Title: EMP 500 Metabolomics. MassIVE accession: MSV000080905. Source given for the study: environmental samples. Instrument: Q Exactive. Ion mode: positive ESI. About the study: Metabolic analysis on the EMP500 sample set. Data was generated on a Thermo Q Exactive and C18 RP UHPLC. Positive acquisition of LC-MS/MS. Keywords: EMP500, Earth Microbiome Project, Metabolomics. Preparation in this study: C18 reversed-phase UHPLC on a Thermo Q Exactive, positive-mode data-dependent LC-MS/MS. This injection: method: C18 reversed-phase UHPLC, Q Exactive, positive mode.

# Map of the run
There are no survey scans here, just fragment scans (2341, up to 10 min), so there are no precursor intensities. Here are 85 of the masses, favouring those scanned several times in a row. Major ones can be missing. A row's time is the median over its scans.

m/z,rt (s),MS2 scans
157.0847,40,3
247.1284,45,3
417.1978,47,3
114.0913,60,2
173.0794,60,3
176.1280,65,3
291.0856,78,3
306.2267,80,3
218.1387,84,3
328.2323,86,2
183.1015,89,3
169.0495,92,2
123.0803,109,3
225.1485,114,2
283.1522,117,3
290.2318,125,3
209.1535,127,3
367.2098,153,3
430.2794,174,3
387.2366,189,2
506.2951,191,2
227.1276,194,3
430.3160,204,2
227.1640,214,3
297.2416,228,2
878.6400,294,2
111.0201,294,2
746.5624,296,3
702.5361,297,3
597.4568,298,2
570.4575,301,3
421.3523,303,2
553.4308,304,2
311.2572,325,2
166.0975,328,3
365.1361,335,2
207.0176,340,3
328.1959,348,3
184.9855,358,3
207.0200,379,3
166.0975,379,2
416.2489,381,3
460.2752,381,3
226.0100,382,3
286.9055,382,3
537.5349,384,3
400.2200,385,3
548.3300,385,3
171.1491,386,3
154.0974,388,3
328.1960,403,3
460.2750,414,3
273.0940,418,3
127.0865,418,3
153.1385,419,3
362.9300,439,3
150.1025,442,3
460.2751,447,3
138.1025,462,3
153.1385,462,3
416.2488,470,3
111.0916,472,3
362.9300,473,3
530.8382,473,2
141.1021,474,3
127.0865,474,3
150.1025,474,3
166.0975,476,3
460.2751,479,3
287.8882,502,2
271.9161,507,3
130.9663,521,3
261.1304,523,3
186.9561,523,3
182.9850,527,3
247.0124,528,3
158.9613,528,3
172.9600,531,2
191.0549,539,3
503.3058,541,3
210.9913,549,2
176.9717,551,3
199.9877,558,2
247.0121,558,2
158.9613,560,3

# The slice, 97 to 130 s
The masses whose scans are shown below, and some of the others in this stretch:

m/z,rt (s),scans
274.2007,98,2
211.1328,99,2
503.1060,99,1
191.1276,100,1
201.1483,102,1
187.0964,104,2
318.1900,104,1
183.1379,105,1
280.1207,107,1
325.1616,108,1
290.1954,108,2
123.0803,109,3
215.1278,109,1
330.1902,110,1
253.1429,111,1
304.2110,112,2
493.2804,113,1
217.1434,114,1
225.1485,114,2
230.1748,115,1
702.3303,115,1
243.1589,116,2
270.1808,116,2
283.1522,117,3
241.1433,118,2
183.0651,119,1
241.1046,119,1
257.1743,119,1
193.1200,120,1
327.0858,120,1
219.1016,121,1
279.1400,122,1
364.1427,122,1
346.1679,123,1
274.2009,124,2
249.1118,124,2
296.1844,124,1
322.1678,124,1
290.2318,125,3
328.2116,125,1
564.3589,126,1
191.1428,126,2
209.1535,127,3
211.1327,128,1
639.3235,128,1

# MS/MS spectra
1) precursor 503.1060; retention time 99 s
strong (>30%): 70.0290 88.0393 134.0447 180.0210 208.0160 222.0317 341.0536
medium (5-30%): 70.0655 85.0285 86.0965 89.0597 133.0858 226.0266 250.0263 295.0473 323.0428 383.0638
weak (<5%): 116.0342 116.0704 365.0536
Losses from the precursor: C6H10O5 to 341.0536, C6H12O6 to 323.0428. Fragments with one fitting formula: 89.0597 C4H9O2+, 88.0393 C3H6NO2+, 86.0965 C5H12N+, 85.0285 C4H5O2+, 70.0655 C4H8N+, 70.0290 C3H4NO+.

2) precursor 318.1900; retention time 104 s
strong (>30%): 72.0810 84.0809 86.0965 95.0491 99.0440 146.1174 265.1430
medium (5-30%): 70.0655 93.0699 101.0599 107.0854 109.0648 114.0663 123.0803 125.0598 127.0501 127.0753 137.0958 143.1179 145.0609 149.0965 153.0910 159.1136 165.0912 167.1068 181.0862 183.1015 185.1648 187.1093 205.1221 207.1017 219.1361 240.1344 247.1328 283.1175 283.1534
Tentative composition C15H28NO6+. This scan alone may not settle the call.
Peak formulas, by exact mass:
283.1534 C15H23O5+ loss of H2O + NH3
265.1430 C15H21O4+ loss of 2 H2O + NH3
247.1328 C15H19O3+
240.1344 C13H20O4+•
207.1017 C12H15O3+
205.1221 C13H17O2+
183.1015 C10H15O3+ loss of C5H13NO3
167.1068 C10H15O2+ loss of C5H13NO4
165.0912 C10H13O2+
153.0910 C9H13O2+ loss of C6H15NO4
149.0965 C10H13O+
146.1174 C7H16NO2+ loss of C8H12O4
137.0958 C9H13O+ loss of C6H15NO5
127.0753 C7H11O2+ loss of C8H17NO4
125.0598 C7H9O2+ loss of C8H19NO4
123.0803 C8H11O+ loss of C7H17NO5
109.0648 C7H9O+
107.0854 C8H11+
101.0599 C5H9O2+
99.0440 C5H7O2+
95.0491 C6H7O+
93.0699 C7H9+
86.0965 C5H12N+
84.0809 C5H10N+
72.0810 C4H10N+
70.0655 C4H8N+

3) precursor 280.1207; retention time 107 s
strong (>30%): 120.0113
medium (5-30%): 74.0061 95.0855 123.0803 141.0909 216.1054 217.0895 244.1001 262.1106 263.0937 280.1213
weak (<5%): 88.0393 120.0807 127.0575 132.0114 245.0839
Ion C11H22NO5S+, likely [M+H]+ of C11H21NO5S; structure open. Likely class: Carboxylic acids and derivatives.
Peak formulas, by exact mass:
280.1213 C11H22NO5S+ precursor
263.0937 C11H19O5S+ loss of NH3
262.1106 C11H20NO4S+ loss of H2O
245.0839 C11H17O4S+ loss of H2O + NH3
244.1001 C11H18NO3S+ loss of 2 H2O
217.0895 C10H17O3S+ loss of CH5NO2
216.1054 C10H18NO2S+ loss of CH2O2 + H2O
141.0909 C8H13O2+ loss of C3H9NO3S
132.0114 C4H6NO2S+ loss of C7H16O3
127.0575 C7H11S+ loss of C4H11NO5
123.0803 C8H11O+
120.0807 C8H10N+
120.0113 C3H6NO2S+ loss of C8H16O3
95.0855 C7H11+ loss of C4H11NO5S
88.0393 C3H6NO2+ loss of C8H16O3S
74.0061 C2H4NS+
Possible structures for C11H21NO5S [M+H]+ (probability):
15% CCCCCC(O)C(SCC(N)C(=O)O)C(=O)O (in silico)
85% other

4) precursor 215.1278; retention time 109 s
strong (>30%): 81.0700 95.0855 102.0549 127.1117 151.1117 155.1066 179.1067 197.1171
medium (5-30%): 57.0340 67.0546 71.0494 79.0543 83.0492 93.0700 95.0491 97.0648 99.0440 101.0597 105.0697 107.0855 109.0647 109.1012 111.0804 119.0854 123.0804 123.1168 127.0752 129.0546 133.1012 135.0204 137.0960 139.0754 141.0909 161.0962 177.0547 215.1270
Ion C11H19O4+, likely [M+H]+ of C11H18O4; structure open.
Peak formulas, by exact mass:
215.1270 C11H19O4+ precursor
197.1171 C11H17O3+ loss of H2O
179.1067 C11H15O2+ loss of 2 H2O
161.0962 C11H13O+ loss of 3 H2O
155.1066 C9H15O2+ loss of C2H4O2
151.1117 C10H15O+ loss of CH2O2 + H2O
141.0909 C8H13O2+ loss of C3H6O2
139.0754 C8H11O2+ loss of C3H8O2
137.0960 C9H13O+ loss of C2H6O3
133.1012 C10H13+
129.0546 C6H9O3+ loss of C5H10O
127.1117 C8H15O+ loss of C3H4O3
127.0752 C7H11O2+ loss of C4H8O2
123.1168 C9H15+ loss of C2H4O4
123.0804 C8H11O+ loss of C3H8O3
119.0854 C9H11+
111.0804 C7H11O+ loss of C4H8O3
109.1012 C8H13+ loss of C3H6O4
109.0647 C7H9O+ loss of C4H10O3
107.0855 C8H11+ loss of C3H8O4
105.0697 C8H9+
101.0597 C5H9O2+ loss of C6H10O2
99.0440 C5H7O2+ loss of C6H12O2
97.0648 C6H9O+ loss of C5H10O3
95.0855 C7H11+ loss of C4H8O4
95.0491 C6H7O+ loss of C5H12O3
93.0700 C7H9+ loss of C4H10O4
83.0492 C5H7O+ loss of C6H12O3
81.0700 C6H9+ loss of C5H10O4
79.0543 C6H7+ loss of C5H12O4
71.0494 C4H7O+ loss of C7H12O3
67.0546 C5H7+ loss of C6H12O4
57.0340 C3H5O+ loss of C8H14O3

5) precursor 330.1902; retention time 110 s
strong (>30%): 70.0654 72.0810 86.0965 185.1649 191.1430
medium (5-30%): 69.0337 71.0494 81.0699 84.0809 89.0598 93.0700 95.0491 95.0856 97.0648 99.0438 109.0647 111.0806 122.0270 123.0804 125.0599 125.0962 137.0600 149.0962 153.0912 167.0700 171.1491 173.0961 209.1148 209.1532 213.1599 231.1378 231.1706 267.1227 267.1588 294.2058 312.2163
Tentative composition C16H28NO6+. This scan alone may not settle the call.
Peak formulas, by exact mass:
267.1588 C15H23O4+ loss of CH5NO2
267.1227 C14H19O5+
231.1378 C15H19O2+
209.1532 C13H21O2+ loss of C3H7NO4
191.1430 C13H19O+ loss of C3H9NO5
173.0961 C12H13O+
167.0700 C9H11O3+ loss of C7H17NO3
153.0912 C9H13O2+ loss of C7H15NO4
149.0962 C10H13O+ loss of C6H15NO5
137.0600 C8H9O2+ loss of C8H19NO4
125.0962 C8H13O+
125.0599 C7H9O2+
123.0804 C8H11O+
111.0806 C7H11O+
109.0647 C7H9O+
99.0438 C5H7O2+
97.0648 C6H9O+
95.0856 C7H11+
95.0491 C6H7O+
93.0700 C7H9+
89.0598 C4H9O2+
86.0965 C5H12N+
84.0809 C5H10N+
81.0699 C6H9+
72.0810 C4H10N+
71.0494 C4H7O+
70.0654 C4H8N+
69.0337 C4H5O+

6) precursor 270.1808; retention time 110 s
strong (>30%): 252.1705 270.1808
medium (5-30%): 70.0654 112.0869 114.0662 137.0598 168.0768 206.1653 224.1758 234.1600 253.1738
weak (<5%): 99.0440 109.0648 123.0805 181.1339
Ion C13H24N3O3+, likely [M+H]+ of C13H23N3O3; structure open.
Peak formulas, by exact mass:
270.1808 C13H24N3O3+ precursor
252.1705 C13H22N3O2+ loss of H2O
234.1600 C13H20N3O+ loss of 2 H2O
224.1758 C12H22N3O+ loss of CH2O2
206.1653 C12H20N3+ loss of CH2O2 + H2O
181.1339 C10H17N2O+ loss of C3H7NO2
168.0768 C7H10N3O2+ loss of C6H14O
137.0598 C8H9O2+ loss of C5H15N3O
123.0805 C8H11O+ loss of C5H13N3O2
114.0662 C4H8N3O+ loss of C9H16O2
112.0869 C5H10N3+ loss of C8H14O3
109.0648 C7H9O+ loss of C6H15N3O2
99.0440 C5H7O2+ loss of C8H17N3O
70.0654 C4H8N+

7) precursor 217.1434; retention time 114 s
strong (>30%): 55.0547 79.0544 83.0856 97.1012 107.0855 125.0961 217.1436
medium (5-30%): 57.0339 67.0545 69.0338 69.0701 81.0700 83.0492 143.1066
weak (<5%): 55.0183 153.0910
Ion formula C11H21O4+; adduct and structure open. Possibly formed in the source.
Peak formulas, by exact mass:
217.1436 C11H21O4+ precursor
153.0910 C9H13O2+
143.1066 C8H15O2+ loss of C3H6O2
125.0961 C8H13O+ loss of C3H8O3
107.0855 C8H11+
97.1012 C7H13+ loss of C4H8O4
83.0856 C6H11+ loss of C5H10O4
83.0492 C5H7O+ loss of C6H14O3
81.0700 C6H9+ loss of C5H12O4
79.0544 C6H7+
69.0701 C5H9+ loss of C6H12O4
69.0338 C4H5O+ loss of C7H16O3
67.0545 C5H7+ loss of C6H14O4
57.0339 C3H5O+ loss of C8H16O3
55.0547 C4H7+ loss of C7H14O4
55.0183 C3H3O+ loss of C8H18O3

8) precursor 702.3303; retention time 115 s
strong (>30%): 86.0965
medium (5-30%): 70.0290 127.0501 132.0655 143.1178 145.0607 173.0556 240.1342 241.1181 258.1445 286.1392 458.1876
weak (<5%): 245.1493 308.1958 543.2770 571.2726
Ion C29H48N7O13+, likely [M+H]+ of C29H47N7O13; structure open. Likely class: Carboxylic acids and derivatives.
Peak formulas, by exact mass:
308.1958 C16H26N3O3+
286.1392 C12H20N3O5+
258.1445 C11H20N3O4+
245.1493 C11H21N2O4+
241.1181 C11H17N2O4+
240.1342 C11H18N3O3+
173.0556 C6H9N2O4+
145.0607 C5H9N2O3+
143.1178 C7H15N2O+
132.0655 C5H10NO3+
127.0501 C5H7N2O2+
86.0965 C5H12N+
70.0290 C3H4NO+

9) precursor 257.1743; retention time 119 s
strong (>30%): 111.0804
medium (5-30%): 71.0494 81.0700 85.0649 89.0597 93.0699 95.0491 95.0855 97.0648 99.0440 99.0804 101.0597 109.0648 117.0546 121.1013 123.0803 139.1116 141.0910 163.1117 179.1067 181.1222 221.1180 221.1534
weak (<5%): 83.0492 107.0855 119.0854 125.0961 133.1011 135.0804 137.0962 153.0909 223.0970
Ion formula C14H25O4+; adduct and structure open.
Peak formulas, by exact mass:
221.1534 C14H21O2+ loss of 2 H2O
181.1222 C11H17O2+ loss of C3H8O2
179.1067 C11H15O2+
163.1117 C11H15O+
153.0909 C9H13O2+ loss of C5H12O2
141.0910 C8H13O2+ loss of C6H12O2
139.1116 C9H15O+ loss of C5H10O3
137.0962 C9H13O+ loss of C5H12O3
135.0804 C9H11O+
133.1011 C10H13+
125.0961 C8H13O+ loss of C6H12O3
123.0803 C8H11O+ loss of C6H14O3
121.1013 C9H13+ loss of C5H12O4
119.0854 C9H11+
117.0546 C5H9O3+ loss of C9H16O
111.0804 C7H11O+ loss of C7H14O3
109.0648 C7H9O+ loss of C7H16O3
107.0855 C8H11+ loss of C6H14O4
101.0597 C5H9O2+ loss of C9H16O2
99.0804 C6H11O+ loss of C8H14O3
99.0440 C5H7O2+ loss of C9H18O2
97.0648 C6H9O+ loss of C8H16O3
95.0855 C7H11+ loss of C7H14O4
95.0491 C6H7O+ loss of C8H18O3
93.0699 C7H9+ loss of C7H16O4
85.0649 C5H9O+ loss of C9H16O3
83.0492 C5H7O+ loss of C9H18O3
81.0700 C6H9+ loss of C8H16O4
71.0494 C4H7O+ loss of C10H18O3

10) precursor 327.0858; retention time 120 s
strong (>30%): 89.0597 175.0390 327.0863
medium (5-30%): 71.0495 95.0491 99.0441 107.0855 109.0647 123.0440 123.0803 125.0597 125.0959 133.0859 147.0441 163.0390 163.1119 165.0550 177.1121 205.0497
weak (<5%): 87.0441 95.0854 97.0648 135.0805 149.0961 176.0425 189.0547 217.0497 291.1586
Ion formula C18H15O6+; adduct and structure open.
Peak formulas, by exact mass:
327.0863 C18H15O6+ precursor
217.0497 C12H9O4+ loss of C6H6O2
205.0497 C11H9O4+ loss of C7H6O2
189.0547 C11H9O3+ loss of C7H6O3
175.0390 C10H7O3+ loss of C8H8O3
165.0550 C9H9O3+ loss of C9H6O3
163.0390 C9H7O3+ loss of C9H8O3
147.0441 C9H7O2+ loss of C9H8O4
125.0597 C7H9O2+
123.0440 C7H7O2+
109.0647 C7H9O+
99.0441 C5H7O2+
97.0648 C6H9O+
95.0491 C6H7O+
87.0441 C4H7O2+
71.0495 C4H7O+

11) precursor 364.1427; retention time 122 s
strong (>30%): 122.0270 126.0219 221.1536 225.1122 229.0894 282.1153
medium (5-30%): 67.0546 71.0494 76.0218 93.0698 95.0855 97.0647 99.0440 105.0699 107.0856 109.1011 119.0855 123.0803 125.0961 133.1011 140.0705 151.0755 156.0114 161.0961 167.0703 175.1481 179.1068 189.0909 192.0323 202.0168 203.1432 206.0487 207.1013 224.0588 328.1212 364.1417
Ion C15H26NO7S+, likely [M+H]+ of C15H25NO7S; structure open.
Peak formulas, by exact mass:
364.1417 C15H26NO7S+ precursor
328.1212 C15H22NO5S+ loss of 2 H2O
282.1153 C14H20NO3S+
229.0894 C11H17O3S+ loss of C4H9NO4
225.1122 C12H17O4+ loss of C3H9NO3S
224.0588 C7H14NO5S+ loss of C8H12O2
221.1536 C14H21O2+ loss of CH5NO5S
207.1013 C12H15O3+
206.0487 C7H12NO4S+ loss of C8H14O3
203.1432 C14H19O+
202.0168 C7H8NO4S+ loss of C8H18O3
192.0323 C6H10NO4S+ loss of C9H16O3
189.0909 C12H13O2+
179.1068 C11H15O2+ loss of C4H11NO5S
175.1481 C13H19+ loss of C2H7NO7S
167.0703 C9H11O3+ loss of C6H15NO4S
161.0961 C11H13O+
156.0114 C6H6NO2S+
151.0755 C9H11O2+
140.0705 C7H10NO2+
133.1011 C10H13+
126.0219 C2H8NO3S+
125.0961 C8H13O+
123.0803 C8H11O+
122.0270 C3H8NO2S+
119.0855 C9H11+
109.1011 C8H13+
107.0856 C8H11+
105.0699 C8H9+
99.0440 C5H7O2+
97.0647 C6H9O+
95.0855 C7H11+
93.0698 C7H9+
76.0218 C2H6NS+
71.0494 C4H7O+
67.0546 C5H7+

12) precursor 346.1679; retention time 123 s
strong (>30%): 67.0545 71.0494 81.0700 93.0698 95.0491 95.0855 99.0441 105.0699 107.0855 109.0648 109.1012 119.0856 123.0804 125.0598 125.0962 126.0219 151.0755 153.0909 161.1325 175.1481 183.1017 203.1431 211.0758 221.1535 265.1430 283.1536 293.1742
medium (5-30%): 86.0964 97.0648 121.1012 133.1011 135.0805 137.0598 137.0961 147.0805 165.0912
A weak lead: FA 14:3;O amide of taurine, C16H27NO5S, [M+H]+.
Peak formulas, by exact mass:
283.1536 C15H23O5+ loss of CH5NS
265.1430 C15H21O4+
221.1535 C14H21O2+ loss of C2H7NO3S
203.1431 C14H19O+
183.1017 C10H15O3+ loss of C6H13NO2S
175.1481 C13H19+ loss of C3H9NO5S
165.0912 C10H13O2+ loss of C6H15NO3S
161.1325 C12H17+ loss of C4H11NO5S
153.0909 C9H13O2+ loss of C7H15NO3S
151.0755 C9H11O2+ loss of C7H17NO3S
147.0805 C10H11O+
137.0961 C9H13O+
137.0598 C8H9O2+
135.0805 C9H11O+
133.1011 C10H13+
126.0219 C2H8NO3S+
125.0962 C8H13O+
125.0598 C7H9O2+
123.0804 C8H11O+
121.1012 C9H13+
119.0856 C9H11+
109.1012 C8H13+
109.0648 C7H9O+
107.0855 C8H11+
105.0699 C8H9+
99.0441 C5H7O2+
97.0648 C6H9O+
95.0855 C7H11+
95.0491 C6H7O+
93.0698 C7H9+
86.0964 C5H12N+
81.0700 C6H9+
71.0494 C4H7O+
67.0545 C5H7+

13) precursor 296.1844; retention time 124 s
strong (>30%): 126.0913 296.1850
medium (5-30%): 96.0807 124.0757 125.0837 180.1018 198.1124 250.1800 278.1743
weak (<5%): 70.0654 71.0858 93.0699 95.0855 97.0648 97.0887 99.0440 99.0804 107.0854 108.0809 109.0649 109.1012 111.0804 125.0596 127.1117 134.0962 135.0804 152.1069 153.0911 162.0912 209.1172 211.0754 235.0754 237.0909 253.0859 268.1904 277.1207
Ion formula C16H26NO4+; adduct and structure open.
Peak formulas, by exact mass:
296.1850 C16H26NO4+ precursor
278.1743 C16H24NO3+ loss of H2O
268.1904 C15H26NO3+ loss of CO
250.1800 C15H24NO2+ loss of CH2O2
209.1172 C12H17O3+ loss of C4H9NO
198.1124 C10H16NO3+ loss of C6H10O
180.1018 C10H14NO2+ loss of C6H12O2
162.0912 C10H12NO+ loss of C6H14O3
153.0911 C9H13O2+ loss of C7H13NO2
152.1069 C9H14NO+ loss of C7H12O3
135.0804 C9H11O+ loss of C7H15NO3
134.0962 C9H12N+ loss of C7H14O4
127.1117 C8H15O+ loss of C8H11NO3
126.0913 C7H12NO+ loss of C9H14O3
125.0596 C7H9O2+ loss of C9H17NO2
124.0757 C7H10NO+ loss of C9H16O3
111.0804 C7H11O+ loss of C9H15NO3
109.1012 C8H13+ loss of C8H13NO4
109.0649 C7H9O+ loss of C9H17NO3
108.0809 C7H10N+ loss of C9H16O4
107.0854 C8H11+ loss of C8H15NO4
99.0804 C6H11O+ loss of C10H15NO3
99.0440 C5H7O2+ loss of C11H19NO2
97.0648 C6H9O+ loss of C10H17NO3
96.0807 C6H10N+
95.0855 C7H11+
93.0699 C7H9+
71.0858 C5H11+
70.0654 C4H8N+

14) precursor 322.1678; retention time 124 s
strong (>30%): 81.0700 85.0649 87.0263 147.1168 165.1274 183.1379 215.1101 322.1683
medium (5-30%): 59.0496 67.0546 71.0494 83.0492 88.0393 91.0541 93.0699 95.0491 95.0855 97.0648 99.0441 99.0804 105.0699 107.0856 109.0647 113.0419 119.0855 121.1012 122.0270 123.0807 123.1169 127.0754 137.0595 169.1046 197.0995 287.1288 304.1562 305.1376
Ion C14H28NO5S+, likely [M+H]+ of C14H27NO5S; structure open. Likely class: Carboxylic acids and derivatives.
Peak formulas, by exact mass:
322.1683 C14H28NO5S+ precursor
304.1562 C14H26NO4S+ loss of H2O
215.1101 C11H19O2S+ loss of C3H9NO3
197.0995 C11H17OS+
183.1379 C11H19O2+ loss of C3H9NO3S
169.1046 C10H17S+ loss of C4H11NO5
165.1274 C11H17O+
147.1168 C11H15+
137.0595 C8H9O2+
127.0754 C7H11O2+ loss of C7H17NO3S
123.1169 C9H15+ loss of C5H13NO5S
123.0807 C8H11O+
122.0270 C3H8NO2S+
121.1012 C9H13+
119.0855 C9H11+
113.0419 C6H9S+
109.0647 C7H9O+
107.0856 C8H11+
105.0699 C8H9+
99.0804 C6H11O+
99.0441 C5H7O2+
97.0648 C6H9O+
95.0855 C7H11+
95.0491 C6H7O+
93.0699 C7H9+
91.0541 C7H7+
88.0393 C3H6NO2+
87.0263 C4H7S+
85.0649 C5H9O+
83.0492 C5H7O+
81.0700 C6H9+
71.0494 C4H7O+
67.0546 C5H7+
59.0496 C3H7O+

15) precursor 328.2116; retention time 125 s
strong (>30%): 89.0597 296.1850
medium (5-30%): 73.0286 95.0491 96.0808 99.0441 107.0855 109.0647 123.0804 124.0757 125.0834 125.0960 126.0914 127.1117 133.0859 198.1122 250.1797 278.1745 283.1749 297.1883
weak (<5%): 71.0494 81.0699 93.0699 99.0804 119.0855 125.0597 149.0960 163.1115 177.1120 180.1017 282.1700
Ion formula C17H30NO5+; adduct and structure open.
Peak formulas, by exact mass:
296.1850 C16H26NO4+ loss of CH4O
282.1700 C15H24NO4+ loss of C2H6O
278.1745 C16H24NO3+
250.1797 C15H24NO2+ loss of C2H6O3
198.1122 C10H16NO3+ loss of C7H14O2
180.1017 C10H14NO2+ loss of C7H16O3
163.1115 C11H15O+ loss of C6H15NO4
149.0960 C10H13O+ loss of C7H17NO4
127.1117 C8H15O+
126.0914 C7H12NO+
125.0960 C8H13O+
125.0597 C7H9O2+
124.0757 C7H10NO+
123.0804 C8H11O+
119.0855 C9H11+
109.0647 C7H9O+
107.0855 C8H11+
99.0804 C6H11O+
99.0441 C5H7O2+
96.0808 C6H10N+
95.0491 C6H7O+
93.0699 C7H9+
81.0699 C6H9+
73.0286 C3H5O2+
71.0494 C4H7O+

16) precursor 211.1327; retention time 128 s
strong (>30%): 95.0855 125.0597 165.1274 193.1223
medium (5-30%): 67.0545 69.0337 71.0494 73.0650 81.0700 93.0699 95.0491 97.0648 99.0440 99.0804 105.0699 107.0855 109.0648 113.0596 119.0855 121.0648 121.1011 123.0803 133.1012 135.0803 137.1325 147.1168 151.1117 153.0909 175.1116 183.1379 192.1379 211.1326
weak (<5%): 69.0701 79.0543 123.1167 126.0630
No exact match. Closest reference: 2-(7-hydroxy-6-methyloctyl)-2H-furan-5-one, CC(O)C(C)CCCCCC1C=CC(=O)O1 ([M+H-H2O]+ 209.1536), shifted by +1.9793 (+O -CH2). 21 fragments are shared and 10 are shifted. Ion formula C12H19O3+. The formula is firmer than the structure.
Peak formulas, by exact mass:
211.1326 C12H19O3+ precursor
193.1223 C12H17O2+ loss of H2O
175.1116 C12H15O+ loss of 2 H2O
165.1274 C11H17O+ loss of CH2O2
153.0909 C9H13O2+ loss of C3H6O
151.1117 C10H15O+ loss of C2H4O2
147.1168 C11H15+ loss of CH2O2 + H2O
135.0803 C9H11O+ loss of C3H8O2
133.1012 C10H13+ loss of C2H6O3
125.0597 C7H9O2+ loss of C5H10O
123.1167 C9H15+ loss of C3H4O3
123.0803 C8H11O+ loss of C4H8O2
121.1011 C9H13+ loss of C3H6O3
121.0648 C8H9O+ loss of C4H10O2
119.0855 C9H11+ loss of C3H8O3
113.0596 C6H9O2+ loss of C6H10O
109.0648 C7H9O+ loss of C5H10O2
107.0855 C8H11+ loss of C4H8O3
99.0804 C6H11O+ loss of C6H8O2
99.0440 C5H7O2+ loss of C7H12O
97.0648 C6H9O+ loss of C6H10O2
95.0855 C7H11+ loss of C5H8O3
95.0491 C6H7O+ loss of C6H12O2
93.0699 C7H9+ loss of C5H10O3
81.0700 C6H9+ loss of C6H10O3
79.0543 C6H7+ loss of C6H12O3
73.0650 C4H9O+ loss of C8H10O2
71.0494 C4H7O+ loss of C8H12O2
69.0701 C5H9+ loss of C7H10O3
69.0337 C4H5O+ loss of C8H14O2
67.0545 C5H7+ loss of C7H12O3

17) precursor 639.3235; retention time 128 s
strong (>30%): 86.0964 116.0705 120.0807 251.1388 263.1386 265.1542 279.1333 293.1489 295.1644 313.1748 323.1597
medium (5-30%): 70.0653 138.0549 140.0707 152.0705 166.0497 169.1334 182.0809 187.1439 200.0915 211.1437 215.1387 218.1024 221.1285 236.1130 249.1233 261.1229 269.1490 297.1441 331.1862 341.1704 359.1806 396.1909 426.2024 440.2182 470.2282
Ion C30H47N4O11+, likely [M+H]+ of C30H46N4O11; structure open. Likely class: Carboxylic acids and derivatives.
Peak formulas, by exact mass:
440.2182 C26H32O6+•
426.2024 C25H30O6+•
359.1806 C16H27N2O7+
341.1704 C16H25N2O6+
331.1862 C15H27N2O6+
323.1597 C16H23N2O5+
313.1748 C15H25N2O5+
297.1441 C14H21N2O5+
295.1644 C15H23N2O4+
293.1489 C15H21N2O4+
279.1333 C14H19N2O4+
269.1490 C13H21N2O4+
265.1542 C14H21N2O3+
263.1386 C14H19N2O3+
261.1229 C14H17N2O3+
251.1388 C13H19N2O3+
249.1233 C13H17N2O3+
236.1130 C9H18NO6+
221.1285 C12H17N2O2+
218.1024 C9H16NO5+
215.1387 C10H19N2O3+
211.1437 C11H19N2O2+
200.0915 C9H14NO4+
187.1439 C9H19N2O2+
182.0809 C9H12NO3+
169.1334 C9H17N2O+
166.0497 C8H8NO3+
152.0705 C8H10NO2+
140.0707 C7H10NO2+
138.0549 C7H8NO2+
120.0807 C8H10N+
116.0705 C5H10NO2+
86.0964 C5H12N+
70.0653 C4H8N+
Possible structures for C30H46N4O11 [M+H]+ (probability):
18% CC(C)CC(NC(=O)C(NCC(=O)C(O)C(O)C(O)CO)C(C)O)C(=O)NC(Cc1ccccc1)C(=O)N1CCCC1C(=O)O (in silico)
82% other

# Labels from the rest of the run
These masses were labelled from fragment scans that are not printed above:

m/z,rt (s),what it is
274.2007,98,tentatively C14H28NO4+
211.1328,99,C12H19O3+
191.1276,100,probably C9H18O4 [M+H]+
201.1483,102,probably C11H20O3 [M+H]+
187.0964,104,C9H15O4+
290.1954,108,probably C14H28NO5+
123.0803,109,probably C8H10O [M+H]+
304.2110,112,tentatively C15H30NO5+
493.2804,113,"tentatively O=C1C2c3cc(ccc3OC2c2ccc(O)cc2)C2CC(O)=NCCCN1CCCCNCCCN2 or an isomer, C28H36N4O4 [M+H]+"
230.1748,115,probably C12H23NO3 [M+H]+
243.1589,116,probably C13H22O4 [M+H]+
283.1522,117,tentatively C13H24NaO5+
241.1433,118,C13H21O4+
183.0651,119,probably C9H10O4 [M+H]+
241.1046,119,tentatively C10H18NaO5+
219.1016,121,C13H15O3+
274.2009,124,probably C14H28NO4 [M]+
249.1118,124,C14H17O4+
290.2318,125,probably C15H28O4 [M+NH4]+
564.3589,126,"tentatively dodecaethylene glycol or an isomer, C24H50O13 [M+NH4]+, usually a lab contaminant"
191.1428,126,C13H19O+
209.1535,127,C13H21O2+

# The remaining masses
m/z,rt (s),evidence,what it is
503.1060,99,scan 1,unlabelled
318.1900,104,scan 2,tentatively C15H28NO6+
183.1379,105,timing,probably [M+H-H2O]+ of the molecule that gives 201.1483 (C11H20O3)
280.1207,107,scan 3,probably C11H21NO5S [M+H]+
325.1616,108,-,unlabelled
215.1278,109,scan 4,probably C11H18O4 [M+H]+
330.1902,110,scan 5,tentatively C16H28NO6+
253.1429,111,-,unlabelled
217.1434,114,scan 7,C11H21O4+
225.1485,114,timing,probably [M+H-H2O]+ of the molecule that gives 243.1589 (C13H22O4)
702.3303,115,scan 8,probably C29H47N7O13 [M+H]+
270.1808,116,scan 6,probably C13H23N3O3 [M+H]+
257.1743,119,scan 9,C14H25O4+
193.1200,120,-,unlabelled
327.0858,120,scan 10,C18H15O6+
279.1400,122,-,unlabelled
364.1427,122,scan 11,probably C15H25NO7S [M+H]+
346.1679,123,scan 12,"tentatively FA 14:3;O amide of taurine, C16H27NO5S [M+H]+"
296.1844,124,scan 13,C16H26NO4+
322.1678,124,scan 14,probably C14H27NO5S [M+H]+
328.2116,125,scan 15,C17H30NO5+
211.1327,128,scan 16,C12H19O3+
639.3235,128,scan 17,probably C30H46N4O11 [M+H]+

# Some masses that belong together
- At 102 s, 2 masses probably come from one molecule, C11H20O3: 201.1483 [M+H]+ and 183.1379 [M+H-H2O]+.
- At 116 s, 2 masses probably come from one molecule, C13H22O4: 243.1589 [M+H]+ and 225.1485 [M+H-H2O]+.